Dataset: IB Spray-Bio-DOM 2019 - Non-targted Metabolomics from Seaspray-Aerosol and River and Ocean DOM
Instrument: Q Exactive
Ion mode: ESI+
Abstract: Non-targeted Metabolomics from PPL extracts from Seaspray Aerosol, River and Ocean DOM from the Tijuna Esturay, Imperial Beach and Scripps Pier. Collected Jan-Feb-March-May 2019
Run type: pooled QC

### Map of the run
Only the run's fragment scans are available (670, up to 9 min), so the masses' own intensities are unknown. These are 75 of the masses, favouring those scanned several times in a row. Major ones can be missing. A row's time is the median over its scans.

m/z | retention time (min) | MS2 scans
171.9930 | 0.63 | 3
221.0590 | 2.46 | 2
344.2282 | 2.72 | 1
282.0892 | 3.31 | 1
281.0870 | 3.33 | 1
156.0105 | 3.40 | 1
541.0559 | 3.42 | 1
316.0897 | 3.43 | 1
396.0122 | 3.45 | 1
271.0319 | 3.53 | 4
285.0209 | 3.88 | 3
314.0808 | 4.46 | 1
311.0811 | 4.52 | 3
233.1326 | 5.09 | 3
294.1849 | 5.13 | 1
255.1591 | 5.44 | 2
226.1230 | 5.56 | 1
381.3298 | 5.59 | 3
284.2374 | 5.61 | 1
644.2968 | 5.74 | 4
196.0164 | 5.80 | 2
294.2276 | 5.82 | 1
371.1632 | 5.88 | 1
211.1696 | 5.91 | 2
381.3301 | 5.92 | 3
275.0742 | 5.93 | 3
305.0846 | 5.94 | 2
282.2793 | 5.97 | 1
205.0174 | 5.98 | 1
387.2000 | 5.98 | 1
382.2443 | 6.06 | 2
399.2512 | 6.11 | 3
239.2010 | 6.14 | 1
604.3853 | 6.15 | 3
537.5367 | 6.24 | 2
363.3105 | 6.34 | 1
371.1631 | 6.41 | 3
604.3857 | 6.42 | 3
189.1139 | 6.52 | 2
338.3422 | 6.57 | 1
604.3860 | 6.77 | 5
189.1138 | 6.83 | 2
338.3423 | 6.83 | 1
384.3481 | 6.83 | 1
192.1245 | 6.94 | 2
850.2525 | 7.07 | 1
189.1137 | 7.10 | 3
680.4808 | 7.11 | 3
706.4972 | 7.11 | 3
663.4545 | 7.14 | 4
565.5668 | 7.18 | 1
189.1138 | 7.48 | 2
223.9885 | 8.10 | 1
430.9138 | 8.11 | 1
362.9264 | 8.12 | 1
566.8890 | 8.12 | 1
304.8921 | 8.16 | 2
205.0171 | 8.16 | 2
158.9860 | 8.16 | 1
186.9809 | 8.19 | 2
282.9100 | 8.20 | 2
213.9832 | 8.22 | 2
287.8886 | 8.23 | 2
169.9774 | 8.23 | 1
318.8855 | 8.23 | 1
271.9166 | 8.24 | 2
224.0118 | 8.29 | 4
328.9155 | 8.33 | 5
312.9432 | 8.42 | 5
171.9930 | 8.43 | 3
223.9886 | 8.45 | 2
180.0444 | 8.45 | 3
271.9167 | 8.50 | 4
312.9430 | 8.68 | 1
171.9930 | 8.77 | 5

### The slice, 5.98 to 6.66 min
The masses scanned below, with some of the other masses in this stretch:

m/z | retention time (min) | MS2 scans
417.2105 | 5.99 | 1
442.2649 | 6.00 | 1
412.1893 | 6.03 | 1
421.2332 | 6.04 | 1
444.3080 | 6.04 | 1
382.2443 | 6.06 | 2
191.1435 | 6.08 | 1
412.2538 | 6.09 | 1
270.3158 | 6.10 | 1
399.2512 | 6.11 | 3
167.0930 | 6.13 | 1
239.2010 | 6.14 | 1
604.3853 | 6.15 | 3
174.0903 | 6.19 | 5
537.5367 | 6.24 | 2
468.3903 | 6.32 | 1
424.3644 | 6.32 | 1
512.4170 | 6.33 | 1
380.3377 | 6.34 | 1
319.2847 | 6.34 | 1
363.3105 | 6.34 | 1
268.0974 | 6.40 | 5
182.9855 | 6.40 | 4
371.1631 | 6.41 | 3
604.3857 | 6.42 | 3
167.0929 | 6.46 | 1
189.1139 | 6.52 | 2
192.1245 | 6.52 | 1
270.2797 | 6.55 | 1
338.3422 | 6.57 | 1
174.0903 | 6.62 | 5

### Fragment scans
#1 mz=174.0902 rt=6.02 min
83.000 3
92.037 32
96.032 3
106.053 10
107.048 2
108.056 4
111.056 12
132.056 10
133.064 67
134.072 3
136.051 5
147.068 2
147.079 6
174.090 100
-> Unassigned.

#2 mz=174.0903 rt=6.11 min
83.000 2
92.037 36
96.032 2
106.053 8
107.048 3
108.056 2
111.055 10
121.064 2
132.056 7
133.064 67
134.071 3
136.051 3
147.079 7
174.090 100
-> Precursor loses HCN to 147.079.

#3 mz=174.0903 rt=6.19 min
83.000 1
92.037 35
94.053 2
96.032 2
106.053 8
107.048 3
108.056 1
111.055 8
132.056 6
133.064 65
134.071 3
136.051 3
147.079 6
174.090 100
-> Unknown.

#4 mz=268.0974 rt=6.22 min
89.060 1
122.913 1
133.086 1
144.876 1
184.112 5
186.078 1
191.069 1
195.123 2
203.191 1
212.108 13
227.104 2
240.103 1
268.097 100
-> Ion formula C16H14NO3+; adduct and structure open. Class: Coumarins and derivatives.
Peak assignments:
  m/z 268.097 C16H14NO3+ precursor
  m/z 240.103 C15H14NO2+ loss of CO
  m/z 212.108 C14H14NO+ loss of C2O2
  m/z 184.112 C13H14N+ loss of C3O3

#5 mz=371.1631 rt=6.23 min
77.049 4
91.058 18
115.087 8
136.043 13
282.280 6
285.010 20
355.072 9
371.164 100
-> Likely siloxane background ion. A better scan would help confirm this.

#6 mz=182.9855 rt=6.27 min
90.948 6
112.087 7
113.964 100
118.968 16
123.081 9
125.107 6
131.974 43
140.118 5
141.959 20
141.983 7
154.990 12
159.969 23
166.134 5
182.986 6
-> Likely inorganic or metal-containing ion. A better scan would help confirm this.

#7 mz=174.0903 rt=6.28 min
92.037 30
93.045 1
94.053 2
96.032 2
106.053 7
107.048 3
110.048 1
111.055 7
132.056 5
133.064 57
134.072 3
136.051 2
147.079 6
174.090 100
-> Precursor loses HCN to 147.079.

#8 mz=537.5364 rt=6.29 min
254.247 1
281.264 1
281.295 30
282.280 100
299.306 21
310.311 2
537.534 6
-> [M+H]+ of C34H68N2O2; probably N-[2-(hexadecanoylamino)ethyl]hexadecanamide, CCCCCCCCCCCCCCCC(=O)NCCNC(=O)CCCCCCCCCCCCCCC or a near isomer. Class: Fatty Acyls.
Peak assignments:
  m/z 537.534 C34H69N2O2+ precursor
  m/z 299.306 C18H39N2O+
  m/z 282.280 C18H36NO+
  m/z 281.295 C18H37N2+

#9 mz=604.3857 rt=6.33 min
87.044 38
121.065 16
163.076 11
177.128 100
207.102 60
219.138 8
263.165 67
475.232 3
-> Likely Cc1cc(CCC(=O)OCCOCCOCCOC(=O)CCc2cc(C)c(O)c(C(C)(C)C)c2)cc(C(C)(C)C)c1O (C34H50O8, [M+NH4]+). Class: Benzene and substituted derivatives.
Ranked candidates for C34H50O8 [M+NH4]+:
  Cc1cc(CCC(=O)OCCOCCOCCOC(=O)CCc2cc(C)c(O)c(C(C)(C)C)c2)cc(C(C)(C)C)c1O (85%)
  other (15%)
Peak assignments:
  m/z 263.165 C16H23O3+ (piece *CCOC(=O)CCc1cc(C)c(O)c(C(C)(C)C)c1)
  m/z 219.138 C14H19O2+ (piece *C(=O)CCc1cc(C)c(O)c(C(C)(C)C)c1)
  m/z 207.102 C12H15O3+
  m/z 177.128 C12H17O+ (piece *Cc1cc(C)c(O)c(C(C)(C)C)c1)
  m/z 163.076 C10H11O2+
  m/z 121.065 C8H9O+
  m/z 87.044 C4H7O2+

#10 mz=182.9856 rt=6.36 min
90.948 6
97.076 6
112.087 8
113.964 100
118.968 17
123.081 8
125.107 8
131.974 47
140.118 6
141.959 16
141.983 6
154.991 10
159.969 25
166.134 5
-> Likely inorganic or metal-containing ion. A better scan would help confirm this.

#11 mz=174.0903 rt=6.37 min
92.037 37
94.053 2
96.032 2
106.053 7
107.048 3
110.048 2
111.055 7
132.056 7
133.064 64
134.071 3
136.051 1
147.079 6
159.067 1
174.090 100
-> Precursor loses HCN to 147.079.

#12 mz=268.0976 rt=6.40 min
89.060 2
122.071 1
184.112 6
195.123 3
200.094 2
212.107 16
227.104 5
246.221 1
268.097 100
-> Ion formula C16H14NO3+; adduct and structure open. Class: Coumarins and derivatives.
Peak assignments:
  m/z 268.097 C16H14NO3+ precursor
  m/z 212.107 C14H14NO+ loss of C2O2
  m/z 184.112 C13H14N+ loss of C3O3

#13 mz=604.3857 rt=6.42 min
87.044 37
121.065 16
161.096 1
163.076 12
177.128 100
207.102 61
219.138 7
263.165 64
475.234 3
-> Likely Cc1cc(CCC(=O)OCCOCCOCCOC(=O)CCc2cc(C)c(O)c(C(C)(C)C)c2)cc(C(C)(C)C)c1O (C34H50O8, [M+NH4]+). Class: Benzene and substituted derivatives.
Ranked candidates for C34H50O8 [M+NH4]+:
  Cc1cc(CCC(=O)OCCOCCOCCOC(=O)CCc2cc(C)c(O)c(C(C)(C)C)c2)cc(C(C)(C)C)c1O (85%)
  other (15%)
Peak assignments:
  m/z 263.165 C16H23O3+ (piece *CCOC(=O)CCc1cc(C)c(O)c(C(C)(C)C)c1)
  m/z 219.138 C14H19O2+ (piece *C(=O)CCc1cc(C)c(O)c(C(C)(C)C)c1)
  m/z 207.102 C12H15O3+
  m/z 177.128 C12H17O+ (piece *Cc1cc(C)c(O)c(C(C)(C)C)c1)
  m/z 163.076 C10H11O2+
  m/z 121.065 C8H9O+
  m/z 87.044 C4H7O2+

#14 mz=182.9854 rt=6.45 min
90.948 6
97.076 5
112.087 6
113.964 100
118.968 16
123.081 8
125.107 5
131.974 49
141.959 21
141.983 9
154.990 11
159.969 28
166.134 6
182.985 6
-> Likely inorganic or metal-containing ion. A better scan would help confirm this.

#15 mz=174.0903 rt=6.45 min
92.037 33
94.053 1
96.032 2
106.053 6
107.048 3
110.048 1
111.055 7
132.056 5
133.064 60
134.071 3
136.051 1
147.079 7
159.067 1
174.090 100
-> Precursor loses HCN to 147.079.

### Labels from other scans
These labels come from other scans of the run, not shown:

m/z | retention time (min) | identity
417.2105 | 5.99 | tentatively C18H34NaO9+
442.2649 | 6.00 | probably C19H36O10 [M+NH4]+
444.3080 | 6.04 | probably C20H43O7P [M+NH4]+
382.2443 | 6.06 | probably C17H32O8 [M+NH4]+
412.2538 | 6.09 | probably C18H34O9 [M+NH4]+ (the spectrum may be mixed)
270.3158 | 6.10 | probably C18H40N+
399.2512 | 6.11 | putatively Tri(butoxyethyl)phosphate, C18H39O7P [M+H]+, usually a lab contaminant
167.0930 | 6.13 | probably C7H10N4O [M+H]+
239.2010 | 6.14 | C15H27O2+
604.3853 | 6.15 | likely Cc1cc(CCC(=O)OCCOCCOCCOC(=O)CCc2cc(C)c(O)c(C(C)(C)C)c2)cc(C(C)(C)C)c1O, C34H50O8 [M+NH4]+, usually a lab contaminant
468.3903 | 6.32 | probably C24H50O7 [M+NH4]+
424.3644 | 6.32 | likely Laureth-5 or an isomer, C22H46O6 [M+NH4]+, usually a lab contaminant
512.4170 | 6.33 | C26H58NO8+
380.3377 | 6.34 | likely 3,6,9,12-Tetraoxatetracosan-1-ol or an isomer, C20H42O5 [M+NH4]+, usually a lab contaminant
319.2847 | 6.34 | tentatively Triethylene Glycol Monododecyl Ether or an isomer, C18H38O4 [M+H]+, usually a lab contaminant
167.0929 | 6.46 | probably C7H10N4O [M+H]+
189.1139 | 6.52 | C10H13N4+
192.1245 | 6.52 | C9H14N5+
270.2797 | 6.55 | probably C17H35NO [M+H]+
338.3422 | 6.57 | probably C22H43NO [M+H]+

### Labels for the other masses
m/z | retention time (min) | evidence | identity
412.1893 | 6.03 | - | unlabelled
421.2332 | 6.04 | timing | probably [M+Na]+ of the molecule that gives 399.2512 (putatively Tri(butoxyethyl)phosphate), usually a lab contaminant
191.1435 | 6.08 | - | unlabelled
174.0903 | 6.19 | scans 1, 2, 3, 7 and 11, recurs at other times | unlabelled (perhaps background, or a peak's tail)
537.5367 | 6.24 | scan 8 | likely N-[2-(hexadecanoylamino)ethyl]hexadecanamide or an isomer, C34H68N2O2 [M+H]+, usually a lab contaminant
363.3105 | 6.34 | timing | probably [M+H]+ of the molecule that gives 380.3377 (likely 3,6,9,12-Tetraoxatetracosan-1-ol or an isomer), usually a lab contaminant
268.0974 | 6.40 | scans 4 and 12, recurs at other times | C16H14NO3+ (perhaps background, or a peak's tail)
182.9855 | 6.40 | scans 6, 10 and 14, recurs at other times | probably an inorganic or metal-containing ion (perhaps background, or a peak's tail)
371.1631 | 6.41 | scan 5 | probably a siloxane background ion
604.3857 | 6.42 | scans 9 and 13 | likely Cc1cc(CCC(=O)OCCOCCOCCOC(=O)CCc2cc(C)c(O)c(C(C)(C)C)c2)cc(C(C)(C)C)c1O, C34H50O8 [M+NH4]+, usually a lab contaminant
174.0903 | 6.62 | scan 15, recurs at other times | unlabelled (perhaps background, or a peak's tail)

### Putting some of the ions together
- At 6.11 min, 2 masses probably come from one molecule, putatively Tri(butoxyethyl)phosphate (C18H39O7P), usually a lab contaminant: 399.2512 [M+H]+ and 421.2332 [M+Na]+.
- At 6.34 min, 2 masses probably come from one molecule, likely 3,6,9,12-Tetraoxatetracosan-1-ol or an isomer (C20H42O5), usually a lab contaminant: 380.3377 [M+NH4]+ and 363.3105 [M+H]+.